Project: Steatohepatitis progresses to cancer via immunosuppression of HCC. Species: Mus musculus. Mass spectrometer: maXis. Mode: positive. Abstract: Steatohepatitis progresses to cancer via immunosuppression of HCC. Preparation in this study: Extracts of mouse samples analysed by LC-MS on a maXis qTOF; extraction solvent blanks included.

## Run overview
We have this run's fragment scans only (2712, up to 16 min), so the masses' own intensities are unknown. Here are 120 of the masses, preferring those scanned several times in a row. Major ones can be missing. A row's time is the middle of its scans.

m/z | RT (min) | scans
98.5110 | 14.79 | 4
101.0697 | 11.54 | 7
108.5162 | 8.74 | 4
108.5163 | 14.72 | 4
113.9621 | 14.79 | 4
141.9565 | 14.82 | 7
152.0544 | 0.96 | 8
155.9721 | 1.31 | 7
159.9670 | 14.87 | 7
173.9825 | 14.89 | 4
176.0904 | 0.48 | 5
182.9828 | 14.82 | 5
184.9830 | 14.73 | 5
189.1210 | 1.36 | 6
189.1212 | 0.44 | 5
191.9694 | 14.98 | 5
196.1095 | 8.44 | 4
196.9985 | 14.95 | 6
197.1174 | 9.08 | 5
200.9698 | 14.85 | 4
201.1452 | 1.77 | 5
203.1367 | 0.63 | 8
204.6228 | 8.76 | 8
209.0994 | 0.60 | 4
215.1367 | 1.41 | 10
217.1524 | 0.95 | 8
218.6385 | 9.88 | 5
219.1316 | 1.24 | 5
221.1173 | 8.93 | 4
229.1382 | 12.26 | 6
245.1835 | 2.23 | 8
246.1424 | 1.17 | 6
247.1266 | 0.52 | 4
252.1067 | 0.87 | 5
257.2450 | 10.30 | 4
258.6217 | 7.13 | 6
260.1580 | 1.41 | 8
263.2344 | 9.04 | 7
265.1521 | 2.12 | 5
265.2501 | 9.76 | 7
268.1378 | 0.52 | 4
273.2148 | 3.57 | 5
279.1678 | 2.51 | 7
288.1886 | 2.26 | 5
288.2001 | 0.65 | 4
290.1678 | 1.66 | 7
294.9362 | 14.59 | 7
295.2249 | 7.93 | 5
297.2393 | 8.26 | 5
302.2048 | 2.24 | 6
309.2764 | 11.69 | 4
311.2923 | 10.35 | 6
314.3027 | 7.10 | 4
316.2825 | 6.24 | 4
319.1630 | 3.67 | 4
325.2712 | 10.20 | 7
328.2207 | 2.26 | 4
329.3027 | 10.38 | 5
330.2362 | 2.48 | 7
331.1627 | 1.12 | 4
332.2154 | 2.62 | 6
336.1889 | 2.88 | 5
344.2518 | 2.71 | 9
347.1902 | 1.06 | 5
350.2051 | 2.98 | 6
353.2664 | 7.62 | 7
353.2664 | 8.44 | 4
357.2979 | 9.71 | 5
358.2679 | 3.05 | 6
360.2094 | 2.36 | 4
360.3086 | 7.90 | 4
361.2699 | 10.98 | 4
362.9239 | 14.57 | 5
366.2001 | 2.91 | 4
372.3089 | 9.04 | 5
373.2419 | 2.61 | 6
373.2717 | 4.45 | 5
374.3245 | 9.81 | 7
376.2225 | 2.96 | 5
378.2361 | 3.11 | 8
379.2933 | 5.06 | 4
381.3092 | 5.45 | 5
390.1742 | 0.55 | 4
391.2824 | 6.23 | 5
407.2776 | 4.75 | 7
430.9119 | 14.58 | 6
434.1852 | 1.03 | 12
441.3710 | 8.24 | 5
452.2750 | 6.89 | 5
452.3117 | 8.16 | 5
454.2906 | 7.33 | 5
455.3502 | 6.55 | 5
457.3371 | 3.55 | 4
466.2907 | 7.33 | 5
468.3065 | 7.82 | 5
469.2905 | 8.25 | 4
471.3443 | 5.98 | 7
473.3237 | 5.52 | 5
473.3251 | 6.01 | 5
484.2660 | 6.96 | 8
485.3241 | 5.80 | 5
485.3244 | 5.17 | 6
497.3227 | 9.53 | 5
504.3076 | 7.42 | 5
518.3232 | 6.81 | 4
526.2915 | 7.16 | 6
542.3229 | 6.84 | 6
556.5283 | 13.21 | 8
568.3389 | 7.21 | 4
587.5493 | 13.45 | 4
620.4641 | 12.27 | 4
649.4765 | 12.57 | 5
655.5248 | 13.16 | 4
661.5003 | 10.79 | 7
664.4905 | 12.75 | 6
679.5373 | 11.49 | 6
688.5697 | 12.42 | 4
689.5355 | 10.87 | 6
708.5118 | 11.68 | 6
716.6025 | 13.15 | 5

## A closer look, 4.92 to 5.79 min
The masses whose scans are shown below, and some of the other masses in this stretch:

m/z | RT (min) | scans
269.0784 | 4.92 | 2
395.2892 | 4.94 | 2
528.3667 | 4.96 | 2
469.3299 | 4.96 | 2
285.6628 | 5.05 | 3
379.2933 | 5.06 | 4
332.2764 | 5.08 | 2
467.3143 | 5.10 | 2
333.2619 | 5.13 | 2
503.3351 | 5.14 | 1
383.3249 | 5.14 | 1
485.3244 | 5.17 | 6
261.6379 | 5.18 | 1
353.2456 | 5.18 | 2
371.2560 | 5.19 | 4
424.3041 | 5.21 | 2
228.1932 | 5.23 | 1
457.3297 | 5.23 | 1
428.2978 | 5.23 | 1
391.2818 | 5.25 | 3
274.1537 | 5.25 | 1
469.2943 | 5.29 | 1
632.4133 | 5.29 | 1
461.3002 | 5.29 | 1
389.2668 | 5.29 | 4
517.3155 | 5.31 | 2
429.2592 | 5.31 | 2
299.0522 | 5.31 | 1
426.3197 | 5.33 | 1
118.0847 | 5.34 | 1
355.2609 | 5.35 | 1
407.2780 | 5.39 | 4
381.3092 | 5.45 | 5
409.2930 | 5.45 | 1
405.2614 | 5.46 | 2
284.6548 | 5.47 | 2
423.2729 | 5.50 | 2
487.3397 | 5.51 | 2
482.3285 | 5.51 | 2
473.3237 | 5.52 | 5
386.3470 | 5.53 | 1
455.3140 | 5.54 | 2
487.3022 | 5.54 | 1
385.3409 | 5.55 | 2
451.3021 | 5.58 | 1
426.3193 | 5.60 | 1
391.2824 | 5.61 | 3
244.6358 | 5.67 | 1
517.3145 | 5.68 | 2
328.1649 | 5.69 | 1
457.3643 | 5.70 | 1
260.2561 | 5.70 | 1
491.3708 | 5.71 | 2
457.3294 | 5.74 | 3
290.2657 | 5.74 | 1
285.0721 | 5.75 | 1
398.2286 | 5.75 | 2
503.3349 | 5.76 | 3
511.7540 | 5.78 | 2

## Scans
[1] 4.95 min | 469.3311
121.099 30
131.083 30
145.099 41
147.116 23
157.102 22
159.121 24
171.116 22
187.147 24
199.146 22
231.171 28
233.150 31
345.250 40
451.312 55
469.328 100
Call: Composition C30H45O4+; not identified further. Confidence 0.93.
Fragment ions: m/z 469.328 C30H45O4+ precursor; m/z 451.312 C30H43O3+ (H2O lost); m/z 233.150 C15H21O2+; m/z 231.171 C16H23O+; m/z 199.146 C15H19+; m/z 187.147 C14H19+; m/z 171.116 C13H15+; m/z 147.116 C11H15+; m/z 145.099 C11H13+; m/z 131.083 C10H11+; m/z 121.099 C9H13+

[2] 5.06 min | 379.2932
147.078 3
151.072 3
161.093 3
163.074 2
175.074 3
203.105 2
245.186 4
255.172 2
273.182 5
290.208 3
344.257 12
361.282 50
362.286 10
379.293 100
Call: C22H39N2O3+; most likely C22H38N2O3 as [M+H]+. No structure assigned. Confidence 0.79.
Fragment ions: m/z 379.293 C22H39N2O3+ precursor; m/z 361.282 C22H37N2O2+ (H2O lost); m/z 344.257 C22H34NO2+ (H2O + NH3 lost); m/z 290.208 C18H28NO2+ (C4H11NO lost); m/z 203.105 C13H15O2+; m/z 175.074 C11H11O2+; m/z 163.074 C10H11O2+; m/z 161.093 C11H13O+; m/z 147.078 C10H11O+

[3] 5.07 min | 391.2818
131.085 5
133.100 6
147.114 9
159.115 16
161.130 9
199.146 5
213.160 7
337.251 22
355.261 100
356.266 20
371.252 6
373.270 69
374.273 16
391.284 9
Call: Composition C24H39O4+; not identified further. Confidence 1.00. Class: Steroids and steroid derivatives.
Fragment ions: m/z 391.284 C24H39O4+ precursor; m/z 373.270 C24H37O3+ (H2O lost); m/z 355.261 C24H35O2+ (2 H2O lost); m/z 337.251 C24H33O+ (3 H2O lost); m/z 213.160 C16H21+; m/z 199.146 C15H19+; m/z 161.130 C12H17+; m/z 159.115 C12H15+; m/z 133.100 C10H13+; m/z 131.085 C10H11+

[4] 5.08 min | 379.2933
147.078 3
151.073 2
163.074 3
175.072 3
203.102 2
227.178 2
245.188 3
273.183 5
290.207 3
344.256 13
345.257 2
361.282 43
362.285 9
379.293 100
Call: C22H39N2O3+; most likely C22H38N2O3 as [M+H]+. No structure assigned. Confidence 0.80.
Fragment ions: m/z 379.293 C22H39N2O3+ precursor; m/z 361.282 C22H37N2O2+ (H2O lost); m/z 344.256 C22H34NO2+ (H2O + NH3 lost); m/z 290.207 C18H28NO2+ (C4H11NO lost); m/z 245.188 C17H25O+; m/z 163.074 C10H11O2+; m/z 151.073 C9H11O2+; m/z 147.078 C10H11O+

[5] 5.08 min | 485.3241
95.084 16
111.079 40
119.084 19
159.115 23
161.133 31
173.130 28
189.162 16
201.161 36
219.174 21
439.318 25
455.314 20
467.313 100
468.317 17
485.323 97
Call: Composition C30H45O5+; not identified further. Confidence 1.00.
Fragment ions: m/z 485.323 C30H45O5+ precursor; m/z 467.313 C30H43O4+ (H2O lost); m/z 455.314 C29H43O4+ (CH2O lost); m/z 439.318 C29H43O3+ (CH2O2 lost); m/z 219.174 C15H23O+; m/z 201.161 C15H21+; m/z 189.162 C14H21+; m/z 173.130 C13H17+; m/z 161.133 C12H17+; m/z 159.115 C12H15+; m/z 119.084 C9H11+; m/z 111.079 C7H11O+; m/z 95.084 C7H11+

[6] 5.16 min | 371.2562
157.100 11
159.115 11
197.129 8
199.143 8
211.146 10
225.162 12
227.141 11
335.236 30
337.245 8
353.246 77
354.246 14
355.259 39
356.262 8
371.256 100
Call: Composition C24H35O3+; not identified further. Confidence 1.00. Class: Steroids and steroid derivatives. Possibly formed in the source.
Fragment ions: m/z 371.256 C24H35O3+ precursor; m/z 353.246 C24H33O2+ (H2O lost); m/z 335.236 C24H31O+ (2 H2O lost); m/z 227.141 C16H19O+; m/z 225.162 C17H21+; m/z 211.146 C16H19+; m/z 197.129 C15H17+; m/z 159.115 C12H15+; m/z 157.100 C12H13+

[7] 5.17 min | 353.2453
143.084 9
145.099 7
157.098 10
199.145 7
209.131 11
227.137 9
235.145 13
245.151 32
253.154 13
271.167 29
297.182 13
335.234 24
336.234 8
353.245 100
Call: Composition C24H33O2+; not identified further. Confidence 1.00. Class: Steroids and steroid derivatives. Possibly formed in the source.
Fragment ions: m/z 353.245 C24H33O2+ precursor; m/z 335.234 C24H31O+ (H2O lost); m/z 297.182 C20H25O2+ (C4H8 lost); m/z 271.167 C18H23O2+ (C6H10 lost); m/z 245.151 C16H21O2+; m/z 235.145 C18H19+; m/z 209.131 C16H17+; m/z 199.145 C15H19+; m/z 145.099 C11H13+; m/z 143.084 C11H11+

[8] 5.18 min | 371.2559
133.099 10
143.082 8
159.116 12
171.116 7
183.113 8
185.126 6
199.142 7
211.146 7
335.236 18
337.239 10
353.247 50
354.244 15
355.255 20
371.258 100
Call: Composition C24H35O3+; not identified further. Possibly formed in the source. Confidence 0.98.
Fragment ions: m/z 371.258 C24H35O3+ precursor; m/z 353.247 C24H33O2+ (H2O lost); m/z 335.236 C24H31O+ (2 H2O lost); m/z 211.146 C16H19+; m/z 183.113 C14H15+; m/z 171.116 C13H15+; m/z 159.116 C12H15+; m/z 133.099 C10H13+

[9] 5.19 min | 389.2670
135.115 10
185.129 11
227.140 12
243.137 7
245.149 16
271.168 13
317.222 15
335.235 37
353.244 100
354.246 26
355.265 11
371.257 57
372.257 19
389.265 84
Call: Composition C24H37O4+; not identified further. Confidence 1.00. Class: Steroids and steroid derivatives.
Fragment ions: m/z 389.265 C24H37O4+ precursor; m/z 371.257 C24H35O3+ (H2O lost); m/z 353.244 C24H33O2+ (2 H2O lost); m/z 335.235 C24H31O+ (3 H2O lost); m/z 317.222 C24H29+; m/z 271.168 C18H23O2+; m/z 243.137 C16H19O2+; m/z 227.140 C16H19O+; m/z 185.129 C14H17+; m/z 135.115 C10H15+

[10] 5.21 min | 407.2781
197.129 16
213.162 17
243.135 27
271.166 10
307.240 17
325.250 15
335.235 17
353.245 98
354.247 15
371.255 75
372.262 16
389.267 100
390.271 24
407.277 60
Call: [M+H]+ of C24H38O5. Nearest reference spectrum 3-alpha-7-beta-12-keto, C1CC2(C)C(CC1O)CC(O)C1C2CC(=O)C2(C)C(C(C)CCC(=O)O)CCC12; the fit is partial, so an isomer is as likely. Compound class: Lipids and lipid-like molecules / Steroids and steroid derivatives.
Fragment ions: m/z 389.267 C24H37O4+ (H2O lost); m/z 335.235 C24H31O+; m/z 307.240 C23H31+; m/z 213.162 C16H21+; m/z 197.129 C15H17+

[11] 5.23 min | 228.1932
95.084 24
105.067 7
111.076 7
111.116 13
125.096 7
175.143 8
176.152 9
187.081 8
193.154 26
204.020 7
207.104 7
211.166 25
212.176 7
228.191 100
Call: Mass differences fit NH3 to 211.166, H2O + NH3 to 193.154. Small ions: 111.116 C8H15+. Formula: undetermined. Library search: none.

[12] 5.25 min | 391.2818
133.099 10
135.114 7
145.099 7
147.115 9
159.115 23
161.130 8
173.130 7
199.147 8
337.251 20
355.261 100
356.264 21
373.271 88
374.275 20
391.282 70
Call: Composition C24H39O4+; not identified further. Confidence 1.00. Class: Steroids and steroid derivatives.
Fragment ions: m/z 391.282 C24H39O4+ precursor; m/z 373.271 C24H37O3+ (H2O lost); m/z 355.261 C24H35O2+ (2 H2O lost); m/z 337.251 C24H33O+ (3 H2O lost); m/z 199.147 C15H19+; m/z 173.130 C13H17+; m/z 161.130 C12H17+; m/z 159.115 C12H15+; m/z 147.115 C11H15+; m/z 145.099 C11H13+; m/z 135.114 C10H15+; m/z 133.099 C10H13+

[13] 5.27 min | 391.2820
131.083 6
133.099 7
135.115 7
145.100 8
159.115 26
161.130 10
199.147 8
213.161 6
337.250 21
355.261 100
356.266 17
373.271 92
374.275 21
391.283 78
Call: Composition C24H39O4+; not identified further. Confidence 1.00. Class: Steroids and steroid derivatives.
Fragment ions: m/z 391.283 C24H39O4+ precursor; m/z 373.271 C24H37O3+ (H2O lost); m/z 355.261 C24H35O2+ (2 H2O lost); m/z 337.250 C24H33O+ (3 H2O lost); m/z 213.161 C16H21+; m/z 199.147 C15H19+; m/z 161.130 C12H17+; m/z 159.115 C12H15+; m/z 145.100 C11H13+; m/z 135.115 C10H15+; m/z 133.099 C10H13+; m/z 131.083 C10H11+

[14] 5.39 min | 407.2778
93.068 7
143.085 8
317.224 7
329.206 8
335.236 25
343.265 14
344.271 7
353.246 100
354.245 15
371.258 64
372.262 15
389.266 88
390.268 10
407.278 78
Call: Composition C24H39O5+; not identified further. Confidence 1.00. Class: Steroids and steroid derivatives.
Fragment ions: m/z 407.278 C24H39O5+ precursor; m/z 389.266 C24H37O4+ (H2O lost); m/z 371.258 C24H35O3+ (2 H2O lost); m/z 353.246 C24H33O2+ (3 H2O lost); m/z 335.236 C24H31O+; m/z 329.206 C21H29O3+; m/z 317.224 C24H29+; m/z 143.085 C11H11+; m/z 93.068 C7H9+

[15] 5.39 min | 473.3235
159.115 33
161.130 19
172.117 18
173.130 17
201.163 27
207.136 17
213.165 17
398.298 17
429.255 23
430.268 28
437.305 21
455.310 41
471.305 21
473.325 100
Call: Ion formula probably C29H45O5+. Confidence 0.82.
Fragment ions: m/z 473.325 C29H45O5+ precursor; m/z 455.310 C29H43O4+ (H2O lost); m/z 429.255 C26H37O5+ (C3H8 lost); m/z 207.136 C13H19O2+; m/z 201.163 C15H21+; m/z 173.130 C13H17+; m/z 161.130 C12H17+; m/z 159.115 C12H15+

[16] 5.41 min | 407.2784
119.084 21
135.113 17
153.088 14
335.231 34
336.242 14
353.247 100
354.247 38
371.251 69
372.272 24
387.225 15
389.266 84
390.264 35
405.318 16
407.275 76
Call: Composition C24H39O5+; not identified further. Confidence 0.97.
Fragment ions: m/z 407.275 C24H39O5+ precursor; m/z 389.266 C24H37O4+ (H2O lost); m/z 371.251 C24H35O3+ (2 H2O lost); m/z 353.247 C24H33O2+ (3 H2O lost); m/z 335.231 C24H31O+; m/z 119.084 C9H11+

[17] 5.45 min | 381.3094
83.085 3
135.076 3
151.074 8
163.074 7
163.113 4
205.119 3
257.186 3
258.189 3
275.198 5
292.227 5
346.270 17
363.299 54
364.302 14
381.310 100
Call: Ion formula probably C22H41N2O3+. Confidence 0.82.
Fragment ions: m/z 381.310 C22H41N2O3+ precursor; m/z 363.299 C22H39N2O2+ (H2O lost); m/z 346.270 C22H36NO2+ (H2O + NH3 lost); m/z 292.227 C18H30NO2+ (C4H11NO lost); m/z 257.186 C13H25N2O3+; m/z 205.119 C13H17O2+; m/z 163.074 C10H11O2+; m/z 151.074 C9H11O2+; m/z 135.076 C4H11N2O3+; m/z 83.085 C6H11+

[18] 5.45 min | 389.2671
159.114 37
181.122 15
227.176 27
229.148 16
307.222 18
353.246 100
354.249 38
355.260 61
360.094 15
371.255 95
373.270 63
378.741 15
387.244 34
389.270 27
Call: Composition C24H37O4+; not identified further. Confidence 0.97. Class: Steroids and steroid derivatives.
Fragment ions: m/z 371.255 C24H35O3+ (H2O lost); m/z 353.246 C24H33O2+ (2 H2O lost); m/z 307.222 C19H31O3+ (C5H6O lost); m/z 227.176 C17H23+; m/z 181.122 C11H17O2+; m/z 159.114 C12H15+

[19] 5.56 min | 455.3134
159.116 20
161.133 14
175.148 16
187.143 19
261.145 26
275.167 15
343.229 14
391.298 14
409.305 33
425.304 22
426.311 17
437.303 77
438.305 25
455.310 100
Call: Composition C29H43O4+; not identified further. Confidence 1.00.
Fragment ions: m/z 455.310 C29H43O4+ precursor; m/z 437.303 C29H41O3+ (H2O lost); m/z 425.304 C28H41O3+ (CH2O lost); m/z 409.305 C28H41O2+ (CH2O2 lost); m/z 391.298 C28H39O+ (CH2O2 + H2O lost); m/z 261.145 C16H21O3+; m/z 175.148 C13H19+; m/z 159.116 C12H15+

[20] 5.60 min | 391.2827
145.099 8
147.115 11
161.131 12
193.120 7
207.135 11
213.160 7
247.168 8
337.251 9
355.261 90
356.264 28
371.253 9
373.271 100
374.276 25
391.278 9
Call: Composition C24H39O4+; not identified further. Confidence 1.00. Class: Steroids and steroid derivatives.
Fragment ions: m/z 373.271 C24H37O3+ (H2O lost); m/z 355.261 C24H35O2+ (2 H2O lost); m/z 337.251 C24H33O+ (3 H2O lost); m/z 247.168 C16H23O2+; m/z 213.160 C16H21+; m/z 207.135 C13H19O2+; m/z 193.120 C12H17O2+; m/z 161.131 C12H17+; m/z 147.115 C11H15+; m/z 145.099 C11H13+

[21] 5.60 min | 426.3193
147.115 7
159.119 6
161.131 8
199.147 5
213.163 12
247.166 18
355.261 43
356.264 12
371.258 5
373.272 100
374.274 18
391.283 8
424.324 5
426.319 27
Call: Tentative: cholic acid (C24H40O5, [M+NH4]+), OC(=O)CCC(C)C1CCC2C3C(O)CC4CC(O)CCC4(C)C3CC(O)C12C, or a close isomer. (Steroids and steroid derivatives).
Fragment ions: m/z 426.319 C24H44NO5+ precursor; m/z 391.283 C24H39O4+ (H2O + NH3 lost); m/z 373.272 C24H37O3+ (2 H2O + NH3 lost); m/z 355.261 C24H35O2+; m/z 213.163 C16H21+; m/z 199.147 C15H19+; m/z 161.131 C12H17+; m/z 147.115 C11H15+

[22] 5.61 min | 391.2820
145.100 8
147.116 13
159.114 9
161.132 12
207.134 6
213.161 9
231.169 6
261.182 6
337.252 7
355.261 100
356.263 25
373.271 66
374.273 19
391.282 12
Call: Comes out with scan 21, and the two masses fit one molecule, C24H40O5, as [M+NH4]+ there and [M+H-H2O]+ here. So this ion is probably C24H39O4+.
Fragment ions: m/z 391.282 C24H39O4+ precursor; m/z 373.271 C24H37O3+ (H2O lost); m/z 355.261 C24H35O2+ (2 H2O lost); m/z 337.252 C24H33O+ (3 H2O lost); m/z 261.182 C17H25O2+; m/z 213.161 C16H21+; m/z 207.134 C13H19O2+; m/z 161.132 C12H17+; m/z 159.114 C12H15+; m/z 147.116 C11H15+; m/z 145.100 C11H13+

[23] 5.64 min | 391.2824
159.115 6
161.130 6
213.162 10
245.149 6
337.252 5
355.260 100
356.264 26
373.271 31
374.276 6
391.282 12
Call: Appears at about the same time as scan 21, and the two masses fit one molecule, C24H40O5, as [M+NH4]+ there and [M+H-H2O]+ here. So this ion is probably C24H39O4+.
Fragment ions: m/z 391.282 C24H39O4+ precursor; m/z 373.271 C24H37O3+ (H2O lost); m/z 355.260 C24H35O2+ (2 H2O lost); m/z 337.252 C24H33O+ (3 H2O lost); m/z 213.162 C16H21+; m/z 161.130 C12H17+; m/z 159.115 C12H15+

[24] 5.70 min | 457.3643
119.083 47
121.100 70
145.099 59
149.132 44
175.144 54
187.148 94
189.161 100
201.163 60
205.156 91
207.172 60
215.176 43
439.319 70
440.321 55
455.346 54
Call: Composition C30H49O3+; not identified further. Confidence 0.92.
Fragment ions: m/z 215.176 C16H23+; m/z 207.172 C14H23O+; m/z 205.156 C14H21O+; m/z 201.163 C15H21+; m/z 189.161 C14H21+; m/z 187.148 C14H19+; m/z 149.132 C11H17+; m/z 145.099 C11H13+; m/z 121.100 C9H13+; m/z 119.083 C9H11+

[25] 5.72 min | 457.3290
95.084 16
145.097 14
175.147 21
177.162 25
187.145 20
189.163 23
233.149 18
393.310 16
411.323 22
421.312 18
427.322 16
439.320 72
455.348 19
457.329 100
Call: Composition C29H45O4+; not identified further. Confidence 0.98.
Fragment ions: m/z 457.329 C29H45O4+ precursor; m/z 439.320 C29H43O3+ (H2O lost); m/z 411.323 C28H43O2+ (CH2O2 lost); m/z 393.310 C28H41O+ (CH2O2 + H2O lost); m/z 233.149 C15H21O2+; m/z 189.163 C14H21+; m/z 187.145 C14H19+; m/z 177.162 C13H21+; m/z 175.147 C13H19+; m/z 95.084 C7H11+

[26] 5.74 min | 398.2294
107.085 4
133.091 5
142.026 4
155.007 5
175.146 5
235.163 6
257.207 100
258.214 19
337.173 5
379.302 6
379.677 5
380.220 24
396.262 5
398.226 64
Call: Fragments are those of a lysophosphatidylethanolamine. Mass fits LPE 12:0, C17H36NO7P, as [M+H]+.
Fragment ions: m/z 398.226 C17H37NO7P+ precursor; m/z 337.173 C15H30O6P+ (C2H7NO lost); m/z 257.207 C15H29O3+; m/z 175.146 C13H19+; m/z 107.085 C8H11+

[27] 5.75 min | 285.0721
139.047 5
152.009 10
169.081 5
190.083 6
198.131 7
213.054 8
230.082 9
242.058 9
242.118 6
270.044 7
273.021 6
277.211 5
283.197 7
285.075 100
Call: Composition C16H13O5+; not identified further. A better scan would help confirm this.

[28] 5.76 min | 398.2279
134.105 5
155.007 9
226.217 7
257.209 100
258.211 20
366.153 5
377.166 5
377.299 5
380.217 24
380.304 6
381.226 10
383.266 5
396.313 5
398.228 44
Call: lysophosphatidylethanolamine; LPE 12:0; C17H36NO7P; [M+H]+.
Fragment ions: m/z 398.228 C17H37NO7P+ precursor; m/z 380.217 C17H35NO6P+ (H2O lost); m/z 257.209 C15H29O3+; m/z 155.007 C3H8O5P+

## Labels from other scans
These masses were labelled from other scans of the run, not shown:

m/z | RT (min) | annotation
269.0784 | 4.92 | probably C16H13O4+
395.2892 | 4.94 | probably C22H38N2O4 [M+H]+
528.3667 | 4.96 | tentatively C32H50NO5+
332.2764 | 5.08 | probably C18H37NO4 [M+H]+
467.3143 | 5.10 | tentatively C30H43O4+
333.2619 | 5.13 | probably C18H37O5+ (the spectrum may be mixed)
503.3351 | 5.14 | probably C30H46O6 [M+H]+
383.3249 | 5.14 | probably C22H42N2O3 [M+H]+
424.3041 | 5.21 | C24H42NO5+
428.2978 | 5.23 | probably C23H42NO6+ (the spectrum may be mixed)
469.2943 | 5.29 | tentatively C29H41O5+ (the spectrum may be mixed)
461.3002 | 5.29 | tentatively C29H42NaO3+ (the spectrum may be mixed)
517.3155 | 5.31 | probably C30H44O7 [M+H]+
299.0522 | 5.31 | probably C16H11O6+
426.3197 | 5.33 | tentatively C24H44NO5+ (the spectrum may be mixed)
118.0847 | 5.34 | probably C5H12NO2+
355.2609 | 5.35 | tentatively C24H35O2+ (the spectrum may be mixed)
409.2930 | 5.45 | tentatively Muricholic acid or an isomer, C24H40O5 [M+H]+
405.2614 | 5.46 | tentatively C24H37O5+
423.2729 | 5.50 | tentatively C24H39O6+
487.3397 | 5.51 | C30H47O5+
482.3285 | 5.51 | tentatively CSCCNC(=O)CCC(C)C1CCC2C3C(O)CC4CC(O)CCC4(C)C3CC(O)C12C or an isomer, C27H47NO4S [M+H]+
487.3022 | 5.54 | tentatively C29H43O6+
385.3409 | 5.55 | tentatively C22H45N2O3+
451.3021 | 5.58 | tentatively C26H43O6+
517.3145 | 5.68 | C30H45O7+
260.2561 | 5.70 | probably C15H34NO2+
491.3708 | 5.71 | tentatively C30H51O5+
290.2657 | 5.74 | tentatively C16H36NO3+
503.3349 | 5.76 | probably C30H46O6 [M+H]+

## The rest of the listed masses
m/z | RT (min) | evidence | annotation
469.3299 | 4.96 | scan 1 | C30H45O4+
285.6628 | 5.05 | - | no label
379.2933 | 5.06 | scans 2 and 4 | probably C22H38N2O3 [M+H]+
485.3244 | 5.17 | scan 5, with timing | probably [M+H-H2O]+ of the molecule that gives 503.3351 (C30H46O6)
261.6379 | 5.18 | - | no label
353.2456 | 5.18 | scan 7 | C24H33O2+
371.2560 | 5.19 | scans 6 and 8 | C24H35O3+
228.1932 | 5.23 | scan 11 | no label
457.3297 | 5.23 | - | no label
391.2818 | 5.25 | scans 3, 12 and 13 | C24H39O4+
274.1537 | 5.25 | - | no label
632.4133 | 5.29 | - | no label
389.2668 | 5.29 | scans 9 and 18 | C24H37O4+
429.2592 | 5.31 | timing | probably [M+Na]+ of the molecule that gives 407.2780 (tentatively 3-alpha-7-beta-12-keto or an isomer)
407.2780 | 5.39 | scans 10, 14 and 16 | tentatively 3-alpha-7-beta-12-keto or an isomer, C24H38O5 [M+H]+
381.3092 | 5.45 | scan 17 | tentatively C22H41N2O3+
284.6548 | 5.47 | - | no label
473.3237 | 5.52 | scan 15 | tentatively C29H45O5+
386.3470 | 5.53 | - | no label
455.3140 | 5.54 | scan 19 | C29H43O4+
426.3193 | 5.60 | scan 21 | tentatively cholic acid or an isomer, C24H40O5 [M+NH4]+
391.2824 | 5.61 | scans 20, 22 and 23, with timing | probably [M+H-H2O]+ of the molecule that gives 426.3193 (tentatively cholic acid or an isomer)
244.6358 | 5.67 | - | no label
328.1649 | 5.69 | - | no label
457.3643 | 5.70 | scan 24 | C30H49O3+
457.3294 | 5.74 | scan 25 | C29H45O4+
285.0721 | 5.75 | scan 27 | probably C16H13O5+
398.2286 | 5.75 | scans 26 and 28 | LPE 12:0, C17H36NO7P [M+H]+
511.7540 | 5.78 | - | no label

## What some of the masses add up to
- At 5.14 min, 2 masses probably come from one molecule, C30H46O6: 503.3351 [M+H]+ and 485.3244 [M+H-H2O]+.
- At 5.39 min, 2 masses probably come from one molecule, tentatively 3-alpha-7-beta-12-keto or an isomer (C24H38O5): 407.2780 [M+H]+ and 429.2592 [M+Na]+.
- At 5.60 min, 2 masses probably come from one molecule, tentatively cholic acid or an isomer (C24H40O5): 426.3193 [M+NH4]+ and 391.2824 [M+H-H2O]+.